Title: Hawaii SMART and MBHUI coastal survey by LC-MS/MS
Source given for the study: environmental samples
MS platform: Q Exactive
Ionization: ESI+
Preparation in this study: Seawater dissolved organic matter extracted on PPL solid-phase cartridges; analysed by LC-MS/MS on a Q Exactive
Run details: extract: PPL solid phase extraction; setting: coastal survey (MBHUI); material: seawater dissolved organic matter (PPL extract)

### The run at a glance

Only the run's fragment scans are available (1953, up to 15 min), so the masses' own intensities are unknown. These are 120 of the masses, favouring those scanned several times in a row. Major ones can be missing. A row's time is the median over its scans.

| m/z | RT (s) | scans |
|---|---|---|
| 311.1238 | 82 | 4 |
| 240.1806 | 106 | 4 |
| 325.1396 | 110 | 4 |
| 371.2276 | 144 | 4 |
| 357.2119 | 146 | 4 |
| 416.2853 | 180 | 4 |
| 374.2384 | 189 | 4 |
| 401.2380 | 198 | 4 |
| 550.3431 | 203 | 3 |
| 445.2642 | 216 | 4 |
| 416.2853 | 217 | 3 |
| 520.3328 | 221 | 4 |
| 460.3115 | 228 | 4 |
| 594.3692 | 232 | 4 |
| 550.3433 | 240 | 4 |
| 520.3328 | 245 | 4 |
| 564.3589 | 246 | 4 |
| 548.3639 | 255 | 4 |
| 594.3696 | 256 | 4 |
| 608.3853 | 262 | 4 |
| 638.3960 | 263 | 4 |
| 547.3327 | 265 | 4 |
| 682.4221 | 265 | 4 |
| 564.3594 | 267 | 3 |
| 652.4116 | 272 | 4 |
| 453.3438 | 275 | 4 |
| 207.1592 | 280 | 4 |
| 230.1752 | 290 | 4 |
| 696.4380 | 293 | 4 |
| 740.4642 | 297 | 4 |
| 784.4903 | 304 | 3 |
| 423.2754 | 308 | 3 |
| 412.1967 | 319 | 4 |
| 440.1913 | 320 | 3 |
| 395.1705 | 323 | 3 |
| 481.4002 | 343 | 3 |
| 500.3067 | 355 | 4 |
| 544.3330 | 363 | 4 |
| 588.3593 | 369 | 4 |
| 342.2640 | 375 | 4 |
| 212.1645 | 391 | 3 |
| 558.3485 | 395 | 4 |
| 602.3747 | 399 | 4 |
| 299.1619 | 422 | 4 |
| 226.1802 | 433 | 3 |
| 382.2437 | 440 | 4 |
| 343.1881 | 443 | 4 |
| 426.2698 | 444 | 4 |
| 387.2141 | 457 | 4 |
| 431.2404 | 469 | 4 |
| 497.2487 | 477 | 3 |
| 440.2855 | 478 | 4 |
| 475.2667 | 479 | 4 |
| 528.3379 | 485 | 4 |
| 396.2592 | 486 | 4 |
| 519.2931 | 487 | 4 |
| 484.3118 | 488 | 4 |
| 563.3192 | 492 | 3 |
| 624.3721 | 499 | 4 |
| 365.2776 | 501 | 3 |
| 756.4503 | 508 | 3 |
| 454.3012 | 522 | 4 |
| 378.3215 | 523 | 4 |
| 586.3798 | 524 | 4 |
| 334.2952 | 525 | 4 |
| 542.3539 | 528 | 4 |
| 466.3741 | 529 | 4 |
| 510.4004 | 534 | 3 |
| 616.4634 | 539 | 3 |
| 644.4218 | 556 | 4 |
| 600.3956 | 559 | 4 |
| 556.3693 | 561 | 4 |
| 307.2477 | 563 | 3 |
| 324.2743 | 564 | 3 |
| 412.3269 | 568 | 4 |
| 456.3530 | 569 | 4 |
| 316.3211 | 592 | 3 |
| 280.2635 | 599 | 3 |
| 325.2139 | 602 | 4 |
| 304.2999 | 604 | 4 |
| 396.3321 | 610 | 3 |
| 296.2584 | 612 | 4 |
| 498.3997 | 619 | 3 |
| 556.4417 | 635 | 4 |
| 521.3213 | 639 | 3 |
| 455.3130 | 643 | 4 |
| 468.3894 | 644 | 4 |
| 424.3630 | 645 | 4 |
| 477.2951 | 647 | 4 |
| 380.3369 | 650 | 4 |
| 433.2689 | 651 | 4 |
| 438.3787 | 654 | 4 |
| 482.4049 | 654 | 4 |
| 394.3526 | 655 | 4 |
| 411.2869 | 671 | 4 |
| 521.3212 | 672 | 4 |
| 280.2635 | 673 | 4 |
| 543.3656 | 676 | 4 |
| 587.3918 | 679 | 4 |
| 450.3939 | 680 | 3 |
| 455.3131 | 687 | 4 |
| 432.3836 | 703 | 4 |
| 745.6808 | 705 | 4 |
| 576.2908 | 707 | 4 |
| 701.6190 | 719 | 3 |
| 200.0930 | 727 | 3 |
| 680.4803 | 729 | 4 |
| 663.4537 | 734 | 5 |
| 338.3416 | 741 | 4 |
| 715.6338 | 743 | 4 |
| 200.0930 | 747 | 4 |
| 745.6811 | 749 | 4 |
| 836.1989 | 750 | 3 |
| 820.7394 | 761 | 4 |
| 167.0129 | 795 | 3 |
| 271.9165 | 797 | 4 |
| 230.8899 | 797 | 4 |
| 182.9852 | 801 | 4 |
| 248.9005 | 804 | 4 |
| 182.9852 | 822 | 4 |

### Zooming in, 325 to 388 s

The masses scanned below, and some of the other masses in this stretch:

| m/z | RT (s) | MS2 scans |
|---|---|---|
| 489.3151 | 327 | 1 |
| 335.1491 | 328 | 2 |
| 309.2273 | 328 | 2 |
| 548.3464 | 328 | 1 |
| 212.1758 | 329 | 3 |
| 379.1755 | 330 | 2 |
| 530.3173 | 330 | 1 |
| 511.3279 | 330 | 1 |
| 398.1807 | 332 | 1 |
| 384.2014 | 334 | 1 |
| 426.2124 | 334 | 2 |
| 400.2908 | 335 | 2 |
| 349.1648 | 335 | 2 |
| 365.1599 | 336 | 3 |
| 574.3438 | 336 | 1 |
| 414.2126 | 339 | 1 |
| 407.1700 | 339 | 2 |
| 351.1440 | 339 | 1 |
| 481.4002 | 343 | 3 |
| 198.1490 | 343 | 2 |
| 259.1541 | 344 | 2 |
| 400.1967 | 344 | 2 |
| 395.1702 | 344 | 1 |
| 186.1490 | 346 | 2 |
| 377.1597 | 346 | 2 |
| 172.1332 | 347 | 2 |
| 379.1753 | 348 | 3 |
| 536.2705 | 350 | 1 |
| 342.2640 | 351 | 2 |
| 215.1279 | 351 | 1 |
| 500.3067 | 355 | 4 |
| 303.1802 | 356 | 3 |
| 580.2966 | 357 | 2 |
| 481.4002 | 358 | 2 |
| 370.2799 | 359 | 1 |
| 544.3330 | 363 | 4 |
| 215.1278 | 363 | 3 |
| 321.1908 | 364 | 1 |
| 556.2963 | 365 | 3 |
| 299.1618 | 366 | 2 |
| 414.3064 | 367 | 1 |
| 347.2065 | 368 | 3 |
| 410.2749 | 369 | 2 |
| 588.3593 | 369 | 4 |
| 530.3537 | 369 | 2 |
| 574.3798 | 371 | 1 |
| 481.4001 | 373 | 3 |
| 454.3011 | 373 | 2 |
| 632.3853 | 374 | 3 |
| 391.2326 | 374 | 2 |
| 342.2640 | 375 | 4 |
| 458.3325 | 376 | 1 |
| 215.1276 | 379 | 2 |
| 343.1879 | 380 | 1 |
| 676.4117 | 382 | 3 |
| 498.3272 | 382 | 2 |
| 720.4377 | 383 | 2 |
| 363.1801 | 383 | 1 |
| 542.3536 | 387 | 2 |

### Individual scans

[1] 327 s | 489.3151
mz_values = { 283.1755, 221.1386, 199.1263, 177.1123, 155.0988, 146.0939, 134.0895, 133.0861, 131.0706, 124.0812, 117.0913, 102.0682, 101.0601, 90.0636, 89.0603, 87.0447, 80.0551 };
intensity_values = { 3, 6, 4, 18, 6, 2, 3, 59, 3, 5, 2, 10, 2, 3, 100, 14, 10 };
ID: By mass alone: 89.0603 C4H9O2+, 87.0447 C4H7O2+.

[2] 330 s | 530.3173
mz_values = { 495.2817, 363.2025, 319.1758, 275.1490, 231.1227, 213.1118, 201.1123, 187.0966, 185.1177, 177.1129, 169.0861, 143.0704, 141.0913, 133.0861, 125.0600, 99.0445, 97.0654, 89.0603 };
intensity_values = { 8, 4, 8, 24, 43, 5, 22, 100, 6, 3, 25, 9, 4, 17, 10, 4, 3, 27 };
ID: Likely formula C23H44O12 ([M+NH4]+, ion C23H48NO12+).
Candidates for C23H44O12 [M+NH4]+, with the chance of each: O=C(O)CCCCCC(=O)OCCOCCOCCOCCOCCOCCOCCOCCO (in silico) 0.16; other 0.84
Peaks: m/z 89.0603 C4H9O2+; m/z 99.0445 C5H7O2+; m/z 125.0600 C7H9O2+; m/z 143.0704 C7H11O3+; m/z 169.0861 C9H13O3+; m/z 185.1177 C10H17O3+; m/z 187.0966 C9H15O4+; m/z 201.1123 C10H17O4+; m/z 231.1227 C11H19O5+; m/z 275.1490 C13H23O6+; m/z 495.2817 C23H43O11+ loss of H2O + NH3

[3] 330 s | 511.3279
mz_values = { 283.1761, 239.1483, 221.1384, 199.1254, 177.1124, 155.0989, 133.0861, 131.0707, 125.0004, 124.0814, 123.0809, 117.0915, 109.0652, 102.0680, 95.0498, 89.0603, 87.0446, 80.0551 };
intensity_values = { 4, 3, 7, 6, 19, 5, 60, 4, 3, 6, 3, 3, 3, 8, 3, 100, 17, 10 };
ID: By mass alone: 89.0603 C4H9O2+, 87.0446 C4H7O2+.

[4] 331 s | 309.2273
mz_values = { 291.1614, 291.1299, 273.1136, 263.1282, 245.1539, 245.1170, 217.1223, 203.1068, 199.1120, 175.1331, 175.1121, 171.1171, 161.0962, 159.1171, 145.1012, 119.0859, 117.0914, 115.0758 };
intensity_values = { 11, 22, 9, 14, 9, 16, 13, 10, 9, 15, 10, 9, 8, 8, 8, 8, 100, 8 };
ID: Likely formula C15H32O6 ([M+H]+, ion C15H33O6+).
Peaks: m/z 115.0758 C6H11O2+; m/z 117.0914 C6H13O2+ loss of C9H20O4; m/z 119.0859 C9H11+; m/z 145.1012 C11H13+; m/z 159.1171 C12H15+; m/z 161.0962 C11H13O+; m/z 175.1331 C9H19O3+ loss of C6H14O3

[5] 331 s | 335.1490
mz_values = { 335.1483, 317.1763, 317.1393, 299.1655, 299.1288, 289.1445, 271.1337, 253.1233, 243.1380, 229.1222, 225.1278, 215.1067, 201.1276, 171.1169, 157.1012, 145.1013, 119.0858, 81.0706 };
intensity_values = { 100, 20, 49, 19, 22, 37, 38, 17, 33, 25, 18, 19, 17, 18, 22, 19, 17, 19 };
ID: Composition C18H23O6+; not identified further.
Peaks: m/z 81.0706 C6H9+; m/z 119.0858 C9H11+; m/z 145.1013 C11H13+ loss of C7H10O6; m/z 157.1012 C12H13+ loss of C6H10O6; m/z 171.1169 C13H15+ loss of C5H8O6; m/z 201.1276 C14H17O+ loss of C4H6O5; m/z 215.1067 C14H15O2+ loss of C4H8O4; m/z 225.1278 C16H17O+ loss of C2H6O5; m/z 229.1222 C15H17O2+ loss of C3H6O4; m/z 243.1380 C16H19O2+ loss of C2H4O4; m/z 253.1233 C17H17O2+; m/z 271.1337 C17H19O3+ loss of CH2O2 + H2O; m/z 289.1445 C17H21O4+ loss of CH2O2; m/z 299.1288 C18H19O4+ loss of 2 H2O; m/z 317.1393 C18H21O5+ loss of H2O; m/z 335.1483 C18H23O6+ (precursor)

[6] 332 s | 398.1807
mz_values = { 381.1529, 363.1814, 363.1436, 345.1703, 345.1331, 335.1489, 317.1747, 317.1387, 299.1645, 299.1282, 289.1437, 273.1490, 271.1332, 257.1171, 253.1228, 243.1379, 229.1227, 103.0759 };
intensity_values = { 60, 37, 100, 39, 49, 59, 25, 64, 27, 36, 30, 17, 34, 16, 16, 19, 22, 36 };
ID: Likely formula C19H24O8 ([M+NH4]+, ion C19H28NO8+).
Peaks: m/z 103.0759 C5H11O2+; m/z 229.1227 C15H17O2+ loss of C4H11NO6; m/z 243.1379 C16H19O2+ loss of C3H9NO6; m/z 253.1228 C17H17O2+; m/z 257.1171 C16H17O3+; m/z 271.1332 C17H19O3+; m/z 273.1490 C17H21O3+ loss of C2H7NO5; m/z 289.1437 C17H21O4+ loss of C2H7NO4; m/z 299.1282 C18H19O4+; m/z 317.1387 C18H21O5+; m/z 335.1489 C18H23O6+ loss of CH5NO2

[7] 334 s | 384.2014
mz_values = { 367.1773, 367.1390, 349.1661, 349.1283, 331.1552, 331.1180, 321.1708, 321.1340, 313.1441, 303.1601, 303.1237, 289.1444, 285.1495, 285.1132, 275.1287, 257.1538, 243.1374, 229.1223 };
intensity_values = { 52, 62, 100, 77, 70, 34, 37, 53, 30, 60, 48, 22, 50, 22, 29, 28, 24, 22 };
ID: Likely formula C19H26O7 ([M+NH4]+, ion C19H30NO7+).
Peaks: m/z 257.1538 C17H21O2+; m/z 275.1287 C16H19O4+; m/z 285.1132 C17H17O4+; m/z 285.1495 C18H21O3+; m/z 289.1444 C17H21O4+; m/z 303.1237 C17H19O5+; m/z 303.1601 C18H23O4+; m/z 313.1441 C19H21O4+; m/z 321.1340 C17H21O6+; m/z 321.1708 C18H25O5+ loss of CH5NO2; m/z 331.1552 C19H23O5+ loss of 2 H2O + NH3; m/z 349.1661 C19H25O6+ loss of H2O + NH3; m/z 367.1773 C19H27O7+ loss of NH3

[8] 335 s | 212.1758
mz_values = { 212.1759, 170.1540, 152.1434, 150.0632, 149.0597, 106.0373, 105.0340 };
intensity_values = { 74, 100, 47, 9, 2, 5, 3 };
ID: Likely formula C11H21N3O ([M+H]+, ion C11H22N3O+).
Peaks: m/z 152.1434 C10H18N+ loss of CH4N2O; m/z 170.1540 C10H20NO+ loss of CH2N2; m/z 212.1759 C11H22N3O+ (precursor)

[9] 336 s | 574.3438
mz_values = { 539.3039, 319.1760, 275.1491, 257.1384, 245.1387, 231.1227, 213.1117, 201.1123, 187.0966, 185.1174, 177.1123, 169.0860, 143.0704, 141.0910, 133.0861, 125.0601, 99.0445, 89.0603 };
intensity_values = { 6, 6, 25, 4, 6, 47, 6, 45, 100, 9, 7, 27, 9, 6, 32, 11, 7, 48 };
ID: Likely formula C25H48O13 ([M+NH4]+, ion C25H52NO13+).
Candidates for C25H48O13 [M+NH4]+, with the chance of each: O=C(O)CCCCCC(=O)OCCOCCOCCOCCOCCOCCOCCOCCOCCO (in silico) 0.19; other 0.81
Peaks: m/z 89.0603 C4H9O2+; m/z 99.0445 C5H7O2+; m/z 125.0601 C7H9O2+; m/z 141.0910 C8H13O2+; m/z 143.0704 C7H11O3+; m/z 169.0860 C9H13O3+; m/z 177.1123 C8H17O4+; m/z 185.1174 C10H17O3+; m/z 187.0966 C9H15O4+; m/z 201.1123 C10H17O4+; m/z 231.1227 C11H19O5+; m/z 245.1387 C12H21O5+; m/z 257.1384 C13H21O5+; m/z 275.1491 C13H23O6+

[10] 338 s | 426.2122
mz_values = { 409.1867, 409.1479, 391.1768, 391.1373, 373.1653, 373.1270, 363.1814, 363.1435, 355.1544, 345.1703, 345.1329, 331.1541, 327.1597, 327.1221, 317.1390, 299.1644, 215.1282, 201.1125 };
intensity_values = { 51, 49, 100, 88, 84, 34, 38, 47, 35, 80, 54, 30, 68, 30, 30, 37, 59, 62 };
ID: Likely formula C21H28O8 ([M+NH4]+, ion C21H32NO8+).
Peaks: m/z 201.1125 C10H17O4+; m/z 215.1282 C11H19O4+; m/z 299.1644 C19H23O3+; m/z 317.1390 C18H21O5+; m/z 327.1597 C20H23O4+; m/z 331.1541 C19H23O5+; m/z 345.1703 C20H25O5+; m/z 355.1544 C21H23O5+; m/z 363.1814 C20H27O6+ loss of CH5NO2; m/z 373.1653 C21H25O6+ loss of 2 H2O + NH3; m/z 391.1768 C21H27O7+ loss of H2O + NH3; m/z 409.1867 C21H29O8+ loss of NH3

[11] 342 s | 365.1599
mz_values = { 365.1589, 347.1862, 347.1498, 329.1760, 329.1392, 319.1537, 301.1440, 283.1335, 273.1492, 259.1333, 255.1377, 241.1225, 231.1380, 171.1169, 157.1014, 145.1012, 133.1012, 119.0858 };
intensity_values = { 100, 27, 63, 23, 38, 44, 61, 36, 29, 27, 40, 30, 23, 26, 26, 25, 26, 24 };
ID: Likely formula C19H24O7 ([M+H]+, ion C19H25O7+).
Peaks: m/z 119.0858 C9H11+; m/z 145.1012 C11H13+; m/z 157.1014 C12H13+; m/z 171.1169 C13H15+ loss of C6H10O7; m/z 231.1380 C15H19O2+ loss of C4H6O5; m/z 241.1225 C16H17O2+ loss of C3H8O5; m/z 259.1333 C16H19O3+ loss of C3H6O4; m/z 273.1492 C17H21O3+ loss of C2H4O4; m/z 283.1335 C18H19O3+; m/z 301.1440 C18H21O4+ loss of CH2O2 + H2O; m/z 329.1392 C19H21O5+ loss of 2 H2O; m/z 347.1498 C19H23O6+ loss of H2O; m/z 365.1589 C19H25O7+ (precursor)

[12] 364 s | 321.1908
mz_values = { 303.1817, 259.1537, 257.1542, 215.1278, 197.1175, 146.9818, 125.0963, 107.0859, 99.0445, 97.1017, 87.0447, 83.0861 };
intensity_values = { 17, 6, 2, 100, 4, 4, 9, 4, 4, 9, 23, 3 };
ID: Ion formula probably C15H29O7+.
Peaks: m/z 87.0447 C4H7O2+; m/z 97.1017 C7H13+; m/z 107.0859 C8H11+; m/z 125.0963 C8H13O+ loss of C7H16O6; m/z 215.1278 C11H19O4+ loss of C4H10O3; m/z 303.1817 C15H27O6+ loss of H2O

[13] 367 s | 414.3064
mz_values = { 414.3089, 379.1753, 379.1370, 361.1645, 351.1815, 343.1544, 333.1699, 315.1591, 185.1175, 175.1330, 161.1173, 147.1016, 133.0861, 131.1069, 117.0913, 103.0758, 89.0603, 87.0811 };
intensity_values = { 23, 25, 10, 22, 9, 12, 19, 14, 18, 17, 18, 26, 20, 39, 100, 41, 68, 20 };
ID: Likely formula C19H40O8 ([M+NH4]+, ion C19H44NO8+). Class: Organooxygen compounds.
Candidates for C19H40O8 [M+NH4]+, with the chance of each: OCCCOCCCOCCCOCCCOCCCOCCOCCO (in silico) 0.10; other 0.90
Peaks: m/z 87.0811 C5H11O+; m/z 89.0603 C4H9O2+; m/z 103.0758 C5H11O2+; m/z 117.0913 C6H13O2+; m/z 131.1069 C7H15O2+; m/z 147.1016 C7H15O3+; m/z 161.1173 C8H17O3+; m/z 175.1330 C9H19O3+; m/z 185.1175 C10H17O3+; m/z 414.3089 C19H44NO8+ (precursor)

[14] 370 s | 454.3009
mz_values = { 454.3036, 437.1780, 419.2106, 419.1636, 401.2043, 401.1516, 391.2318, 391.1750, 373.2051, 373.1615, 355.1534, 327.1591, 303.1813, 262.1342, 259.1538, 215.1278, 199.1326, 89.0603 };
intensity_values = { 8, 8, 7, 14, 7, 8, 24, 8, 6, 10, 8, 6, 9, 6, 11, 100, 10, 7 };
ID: Ion formula probably C21H44NO9+. Another ion of the same compound would help confirm this.
Peaks: m/z 89.0603 C4H9O2+; m/z 199.1326 C11H19O3+; m/z 215.1278 C11H19O4+; m/z 454.3036 C21H44NO9+ (precursor)

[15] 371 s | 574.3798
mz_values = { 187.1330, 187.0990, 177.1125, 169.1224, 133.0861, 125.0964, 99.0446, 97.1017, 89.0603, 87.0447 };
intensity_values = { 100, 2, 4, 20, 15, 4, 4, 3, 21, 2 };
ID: Likely formula C26H52O12 ([M+NH4]+, ion C26H56NO12+). Class: Fatty Acyls.
Candidates for C26H52O12 [M+NH4]+, with the chance of each: O=C(CCCCCCCO)OCCOCCOCCOCCOCCOCCOCCOCCOCCO (in silico) 0.16; CCCCCC(O)CC(=O)OCCOCCOCCOCCOCCOCCOCCOCCOCCO (in silico) 0.03; other 0.81
Peaks: m/z 89.0603 C4H9O2+; m/z 169.1224 C10H17O2+; m/z 187.1330 C10H19O3+

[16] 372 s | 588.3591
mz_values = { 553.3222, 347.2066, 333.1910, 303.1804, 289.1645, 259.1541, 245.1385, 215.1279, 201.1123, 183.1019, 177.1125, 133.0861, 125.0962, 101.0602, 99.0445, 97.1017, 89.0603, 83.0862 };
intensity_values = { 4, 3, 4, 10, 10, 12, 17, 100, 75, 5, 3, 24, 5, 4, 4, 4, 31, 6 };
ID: Likely formula C26H50O13 ([M+NH4]+, ion C26H54NO13+).
Peaks: m/z 83.0862 C6H11+; m/z 89.0603 C4H9O2+; m/z 101.0602 C5H9O2+; m/z 125.0962 C8H13O+; m/z 183.1019 C10H15O3+; m/z 201.1123 C10H17O4+; m/z 215.1279 C11H19O4+; m/z 245.1385 C12H21O5+; m/z 259.1541 C13H23O5+; m/z 289.1645 C14H25O6+; m/z 303.1804 C15H27O6+; m/z 553.3222 C26H49O12+ loss of H2O + NH3

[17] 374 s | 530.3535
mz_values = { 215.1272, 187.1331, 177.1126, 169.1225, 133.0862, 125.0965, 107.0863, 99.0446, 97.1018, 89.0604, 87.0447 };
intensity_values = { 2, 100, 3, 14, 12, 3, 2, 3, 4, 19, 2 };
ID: Likely formula C24H48O11 ([M+NH4]+, ion C24H52NO11+). Class: Fatty Acyls.
Candidates for C24H48O11 [M+NH4]+, with the chance of each: O=C(CCCCCCCO)OCCOCCOCCOCCOCCOCCOCCOCCO (in silico) 0.20; other 0.80
Peaks: m/z 89.0604 C4H9O2+; m/z 169.1225 C10H17O2+; m/z 187.1331 C10H19O3+

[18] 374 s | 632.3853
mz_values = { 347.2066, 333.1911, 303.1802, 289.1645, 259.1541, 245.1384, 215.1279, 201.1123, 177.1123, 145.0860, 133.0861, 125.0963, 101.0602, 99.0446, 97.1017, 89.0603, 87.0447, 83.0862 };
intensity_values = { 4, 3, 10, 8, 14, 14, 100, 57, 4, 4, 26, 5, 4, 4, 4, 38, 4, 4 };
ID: Likely formula C28H54O14 ([M+NH4]+, ion C28H58NO14+).
Candidates for C28H54O14 [M+NH4]+, with the chance of each: O=C(CCCCCCCC(=O)OCC(O)CO)OCCOCCOCCOCCOCCOCCOCCOCCO (in silico) 0.21; other 0.79
Peaks: m/z 83.0862 C6H11+; m/z 89.0603 C4H9O2+; m/z 97.1017 C7H13+; m/z 101.0602 C5H9O2+; m/z 125.0963 C8H13O+; m/z 145.0860 C7H13O3+; m/z 201.1123 C10H17O4+; m/z 215.1279 C11H19O4+; m/z 245.1384 C12H21O5+; m/z 259.1541 C13H23O5+; m/z 303.1802 C15H27O6+; m/z 347.2066 C17H31O7+

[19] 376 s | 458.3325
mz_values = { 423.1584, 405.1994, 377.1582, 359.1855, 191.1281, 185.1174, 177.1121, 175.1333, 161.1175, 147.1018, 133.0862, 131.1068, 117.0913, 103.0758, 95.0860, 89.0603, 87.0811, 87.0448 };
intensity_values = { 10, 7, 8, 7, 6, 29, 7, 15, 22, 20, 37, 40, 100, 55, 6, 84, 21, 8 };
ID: Likely formula C21H44O9 ([M+NH4]+, ion C21H48NO9+). Class: Organooxygen compounds.
Candidates for C21H44O9 [M+NH4]+, with the chance of each: CCCOCCOCCOCCOCCOCCOCCOCCOCCOCC 0.25; CCOCCOCCOCCOCCOCCOCCOCCOCCOC(C)C 0.08; CCCCOCCOCCOCCOCCOCCOCCOCCOCCOC 0.03; other 0.64
Peaks: m/z 87.0448 C4H7O2+; m/z 87.0811 C5H11O+; m/z 89.0603 C4H9O2+; m/z 95.0860 C7H11+; m/z 103.0758 C5H11O2+; m/z 117.0913 C6H13O2+; m/z 131.1068 C7H15O2+; m/z 147.1018 C7H15O3+; m/z 161.1175 C8H17O3+; m/z 175.1333 C9H19O3+; m/z 177.1121 C8H17O4+; m/z 185.1174 C10H17O3+; m/z 191.1281 C9H19O4+

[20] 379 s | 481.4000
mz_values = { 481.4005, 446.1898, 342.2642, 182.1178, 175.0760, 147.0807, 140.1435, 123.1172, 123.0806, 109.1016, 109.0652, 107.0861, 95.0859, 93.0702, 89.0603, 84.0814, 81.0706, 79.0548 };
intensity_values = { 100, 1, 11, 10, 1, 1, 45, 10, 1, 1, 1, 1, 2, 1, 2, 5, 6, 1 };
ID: [M+H]+ of C28H52N2O4, probably Bis(2,2,6,6-tetramethyl-4-piperidyl)sebacate, CC1(C)CC(OC(=O)CCCCCCCCC(=O)OC2CC(C)(C)NC(C)(C)C2)CC(C)(C)N1. Class: Fatty Acyls.
Candidates for C28H52N2O4 [M+H]+, with the chance of each: Bis(2,2,6,6-tetramethyl-4-piperidyl)sebacate, CC1(C)CC(OC(=O)CCCCCCCCC(=O)OC2CC(C)(C)NC(C)(C)C2)CC(C)(C)N1 0.77; other 0.23
Peaks: m/z 81.0706 C6H9+; m/z 84.0814 C5H10N+ tetrahydropyridinium (piperidine type); m/z 95.0859 C7H11+; m/z 123.1172 C9H15+; m/z 140.1435 C9H18N+ (piece *C1CC(C)(C)NC(C)(C)C1); m/z 182.1178 C10H16NO2+; m/z 342.2642 C19H36NO4+ (piece *OC(=O)CCCCCCCCC(=O)OC1CC(C)(C)NC(C)(C)C1); m/z 481.4005 C28H53N2O4+ (precursor)

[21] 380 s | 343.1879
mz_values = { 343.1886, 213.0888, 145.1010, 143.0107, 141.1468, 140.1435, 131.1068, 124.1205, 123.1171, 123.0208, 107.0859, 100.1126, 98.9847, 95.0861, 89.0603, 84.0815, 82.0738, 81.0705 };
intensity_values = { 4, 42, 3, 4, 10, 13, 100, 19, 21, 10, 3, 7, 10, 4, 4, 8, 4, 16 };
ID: Ion formula probably C17H23N6O2+. This spectrum alone may not be enough to confirm it.
Candidates for C17H22N6O2 [M+H]+, with the chance of each: NC(N)=NCCCC1NC(=O)C(Cc2c[nH]c3ccccc23)NC1=O 0.25; other 0.75
Peaks: m/z 81.0705 C6H9+; m/z 84.0815 C5H10N+; m/z 100.1126 C6H14N+; m/z 123.1171 C9H15+; m/z 131.1068 C7H15O2+; m/z 140.1435 C9H18N+; m/z 213.0888 C10H9N6+ loss of C7H14O2; m/z 343.1886 C17H23N6O2+ (precursor)

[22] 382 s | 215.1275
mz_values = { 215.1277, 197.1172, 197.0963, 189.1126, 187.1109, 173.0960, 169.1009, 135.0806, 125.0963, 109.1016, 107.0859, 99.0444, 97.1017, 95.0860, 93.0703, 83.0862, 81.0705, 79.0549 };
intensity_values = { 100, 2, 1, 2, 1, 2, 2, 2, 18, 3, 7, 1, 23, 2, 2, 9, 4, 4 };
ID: Composition C11H19O4+; not identified further.
Peaks: m/z 79.0549 C6H7+ loss of C5H12O4; m/z 81.0705 C6H9+ loss of C5H10O4; m/z 83.0862 C6H11+ loss of C5H8O4; m/z 93.0703 C7H9+ loss of C4H10O4; m/z 95.0860 C7H11+ loss of C4H8O4; m/z 97.1017 C7H13+ loss of C4H6O4; m/z 99.0444 C5H7O2+ loss of C6H12O2; m/z 107.0859 C8H11+ loss of C3H8O4; m/z 109.1016 C8H13+ loss of C3H6O4; m/z 125.0963 C8H13O+ loss of C3H6O3; m/z 135.0806 C9H11O+; m/z 189.1126 C9H17O4+ loss of C2H2; m/z 197.1172 C11H17O3+ loss of H2O; m/z 215.1277 C11H19O4+ (precursor)

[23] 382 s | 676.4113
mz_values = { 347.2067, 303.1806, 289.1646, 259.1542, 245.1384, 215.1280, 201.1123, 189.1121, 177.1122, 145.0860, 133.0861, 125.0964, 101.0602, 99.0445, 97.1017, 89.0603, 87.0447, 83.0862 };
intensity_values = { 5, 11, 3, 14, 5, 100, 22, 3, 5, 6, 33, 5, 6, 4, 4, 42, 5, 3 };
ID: Likely formula C30H58O15 ([M+NH4]+, ion C30H62NO15+).
Peaks: m/z 87.0447 C4H7O2+; m/z 89.0603 C4H9O2+; m/z 97.1017 C7H13+; m/z 101.0602 C5H9O2+; m/z 125.0964 C8H13O+; m/z 145.0860 C7H13O3+; m/z 177.1122 C8H17O4+; m/z 201.1123 C10H17O4+; m/z 215.1280 C11H19O4+; m/z 245.1384 C12H21O5+; m/z 259.1542 C13H23O5+; m/z 303.1806 C15H27O6+; m/z 347.2067 C17H31O7+

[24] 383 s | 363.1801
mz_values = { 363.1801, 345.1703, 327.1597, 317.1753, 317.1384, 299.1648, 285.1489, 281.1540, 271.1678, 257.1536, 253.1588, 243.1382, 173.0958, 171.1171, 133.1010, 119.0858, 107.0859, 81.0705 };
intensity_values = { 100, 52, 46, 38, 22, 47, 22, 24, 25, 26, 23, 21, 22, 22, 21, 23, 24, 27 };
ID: Likely formula C20H26O6 ([M+H]+, ion C20H27O6+).
Peaks: m/z 81.0705 C6H9+; m/z 107.0859 C8H11+; m/z 119.0858 C9H11+; m/z 171.1171 C13H15+ loss of C7H12O6; m/z 173.0958 C12H13O+ loss of C8H14O5; m/z 243.1382 C16H19O2+ loss of C4H8O4; m/z 253.1588 C18H21O+ loss of C2H6O5; m/z 257.1536 C17H21O2+ loss of C3H6O4; m/z 281.1540 C19H21O2+; m/z 285.1489 C18H21O3+ loss of C2H6O3; m/z 299.1648 C19H23O3+ loss of CH2O2 + H2O; m/z 317.1384 C18H21O5+ loss of C2H6O; m/z 317.1753 C19H25O4+ loss of CH2O2; m/z 327.1597 C20H23O4+ loss of 2 H2O; m/z 345.1703 C20H25O5+ loss of H2O; m/z 363.1801 C20H27O6+ (precursor)

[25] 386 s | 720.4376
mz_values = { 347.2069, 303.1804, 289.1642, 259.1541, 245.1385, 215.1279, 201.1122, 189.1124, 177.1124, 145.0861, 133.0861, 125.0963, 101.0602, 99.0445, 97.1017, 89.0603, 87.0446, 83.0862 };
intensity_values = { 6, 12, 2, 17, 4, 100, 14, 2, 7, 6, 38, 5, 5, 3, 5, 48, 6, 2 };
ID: Likely formula C32H62O16 ([M+NH4]+, ion C32H66NO16+).
Peaks: m/z 87.0446 C4H7O2+; m/z 89.0603 C4H9O2+; m/z 97.1017 C7H13+; m/z 101.0602 C5H9O2+; m/z 125.0963 C8H13O+; m/z 145.0861 C7H13O3+; m/z 177.1124 C8H17O4+; m/z 201.1122 C10H17O4+; m/z 215.1279 C11H19O4+; m/z 259.1541 C13H23O5+; m/z 303.1804 C15H27O6+; m/z 347.2069 C17H31O7+

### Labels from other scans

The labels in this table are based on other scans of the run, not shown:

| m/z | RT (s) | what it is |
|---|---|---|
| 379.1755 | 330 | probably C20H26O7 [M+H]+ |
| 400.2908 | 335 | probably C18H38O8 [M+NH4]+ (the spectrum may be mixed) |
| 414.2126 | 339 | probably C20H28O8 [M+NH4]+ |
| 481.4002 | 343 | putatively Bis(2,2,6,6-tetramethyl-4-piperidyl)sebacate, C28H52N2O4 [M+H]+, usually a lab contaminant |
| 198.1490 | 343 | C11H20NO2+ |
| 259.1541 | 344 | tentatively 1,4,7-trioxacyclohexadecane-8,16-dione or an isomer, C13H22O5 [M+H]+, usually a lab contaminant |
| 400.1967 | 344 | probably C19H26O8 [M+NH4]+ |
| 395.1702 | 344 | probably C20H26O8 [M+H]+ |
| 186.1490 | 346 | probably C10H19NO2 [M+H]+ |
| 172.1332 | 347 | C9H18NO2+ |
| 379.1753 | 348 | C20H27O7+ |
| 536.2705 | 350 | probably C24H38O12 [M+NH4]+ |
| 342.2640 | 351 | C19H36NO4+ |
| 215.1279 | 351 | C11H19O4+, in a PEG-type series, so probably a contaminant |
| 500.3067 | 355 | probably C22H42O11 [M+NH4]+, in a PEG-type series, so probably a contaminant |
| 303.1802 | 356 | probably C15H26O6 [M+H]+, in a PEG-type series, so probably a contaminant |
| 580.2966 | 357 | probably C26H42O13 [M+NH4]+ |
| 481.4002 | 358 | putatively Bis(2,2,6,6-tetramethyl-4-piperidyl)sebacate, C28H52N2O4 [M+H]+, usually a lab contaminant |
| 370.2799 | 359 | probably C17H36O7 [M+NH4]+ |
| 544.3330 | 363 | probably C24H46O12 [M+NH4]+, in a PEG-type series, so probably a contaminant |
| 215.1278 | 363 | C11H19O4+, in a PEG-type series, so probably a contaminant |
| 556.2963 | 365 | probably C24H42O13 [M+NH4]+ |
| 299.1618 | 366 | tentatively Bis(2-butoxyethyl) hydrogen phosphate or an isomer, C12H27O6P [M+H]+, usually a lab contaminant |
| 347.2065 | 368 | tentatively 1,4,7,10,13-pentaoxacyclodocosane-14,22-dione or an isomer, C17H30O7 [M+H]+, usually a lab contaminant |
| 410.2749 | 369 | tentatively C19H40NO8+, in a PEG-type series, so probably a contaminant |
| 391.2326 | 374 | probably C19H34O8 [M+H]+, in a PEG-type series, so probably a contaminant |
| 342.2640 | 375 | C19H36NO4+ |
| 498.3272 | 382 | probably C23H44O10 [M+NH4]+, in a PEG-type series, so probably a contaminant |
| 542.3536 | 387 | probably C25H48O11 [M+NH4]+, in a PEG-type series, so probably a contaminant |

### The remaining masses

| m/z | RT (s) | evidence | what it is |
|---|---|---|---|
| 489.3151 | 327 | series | probably an ethoxylated polymer, in a series with steps of C2H4O |
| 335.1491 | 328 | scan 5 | C18H23O6+ |
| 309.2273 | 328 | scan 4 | probably C15H32O6 [M+H]+ |
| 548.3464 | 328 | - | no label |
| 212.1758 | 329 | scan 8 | probably C11H21N3O [M+H]+ |
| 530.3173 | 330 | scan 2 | probably C23H44O12 [M+NH4]+, in a PEG-type series, so probably a contaminant |
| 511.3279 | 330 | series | probably an ethoxylated polymer, in a series with steps of C2H4O |
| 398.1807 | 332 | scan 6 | probably C19H24O8 [M+NH4]+ |
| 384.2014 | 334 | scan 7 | probably C19H26O7 [M+NH4]+ |
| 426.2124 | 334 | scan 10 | probably C21H28O8 [M+NH4]+ |
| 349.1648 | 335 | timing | probably [M+H-H2O]+ of the molecule that gives 384.2014 (C19H26O7) |
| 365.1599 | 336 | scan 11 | probably C19H24O7 [M+H]+ |
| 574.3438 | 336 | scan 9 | probably C25H48O13 [M+NH4]+, in a PEG-type series, so probably a contaminant |
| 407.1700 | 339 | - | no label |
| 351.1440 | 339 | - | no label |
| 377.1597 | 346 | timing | probably [M+H-H2O]+ of the molecule that gives 395.1702 (C20H26O8) |
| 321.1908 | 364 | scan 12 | tentatively C15H29O7+ |
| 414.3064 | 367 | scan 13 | probably C19H40O8 [M+NH4]+ |
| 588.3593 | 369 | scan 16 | probably C26H50O13 [M+NH4]+, in a PEG-type series, so probably a contaminant |
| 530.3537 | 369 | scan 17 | probably C24H48O11 [M+NH4]+ |
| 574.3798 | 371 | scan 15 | probably C26H52O12 [M+NH4]+ |
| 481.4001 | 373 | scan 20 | likely Bis(2,2,6,6-tetramethyl-4-piperidyl)sebacate, C28H52N2O4 [M+H]+, usually a lab contaminant |
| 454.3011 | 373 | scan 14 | tentatively C21H44NO9+, in a PEG-type series, so probably a contaminant |
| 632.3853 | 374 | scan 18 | probably C28H54O14 [M+NH4]+, in a PEG-type series, so probably a contaminant |
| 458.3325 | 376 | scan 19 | probably C21H44O9 [M+NH4]+ |
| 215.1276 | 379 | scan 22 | C11H19O4+ |
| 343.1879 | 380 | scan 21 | tentatively C17H23N6O2+ |
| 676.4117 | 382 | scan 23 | probably C30H58O15 [M+NH4]+, in a PEG-type series, so probably a contaminant |
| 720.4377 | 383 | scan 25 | probably C32H62O16 [M+NH4]+, in a PEG-type series, so probably a contaminant |
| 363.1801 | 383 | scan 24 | probably C20H26O6 [M+H]+ |

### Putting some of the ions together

- At 334 s, 2 masses probably come from one molecule, C19H26O7: 384.2014 [M+NH4]+ and 349.1648 [M+H-H2O]+.
- At 344 s, 2 masses probably come from one molecule, C20H26O8: 395.1702 [M+H]+ and 377.1597 [M+H-H2O]+.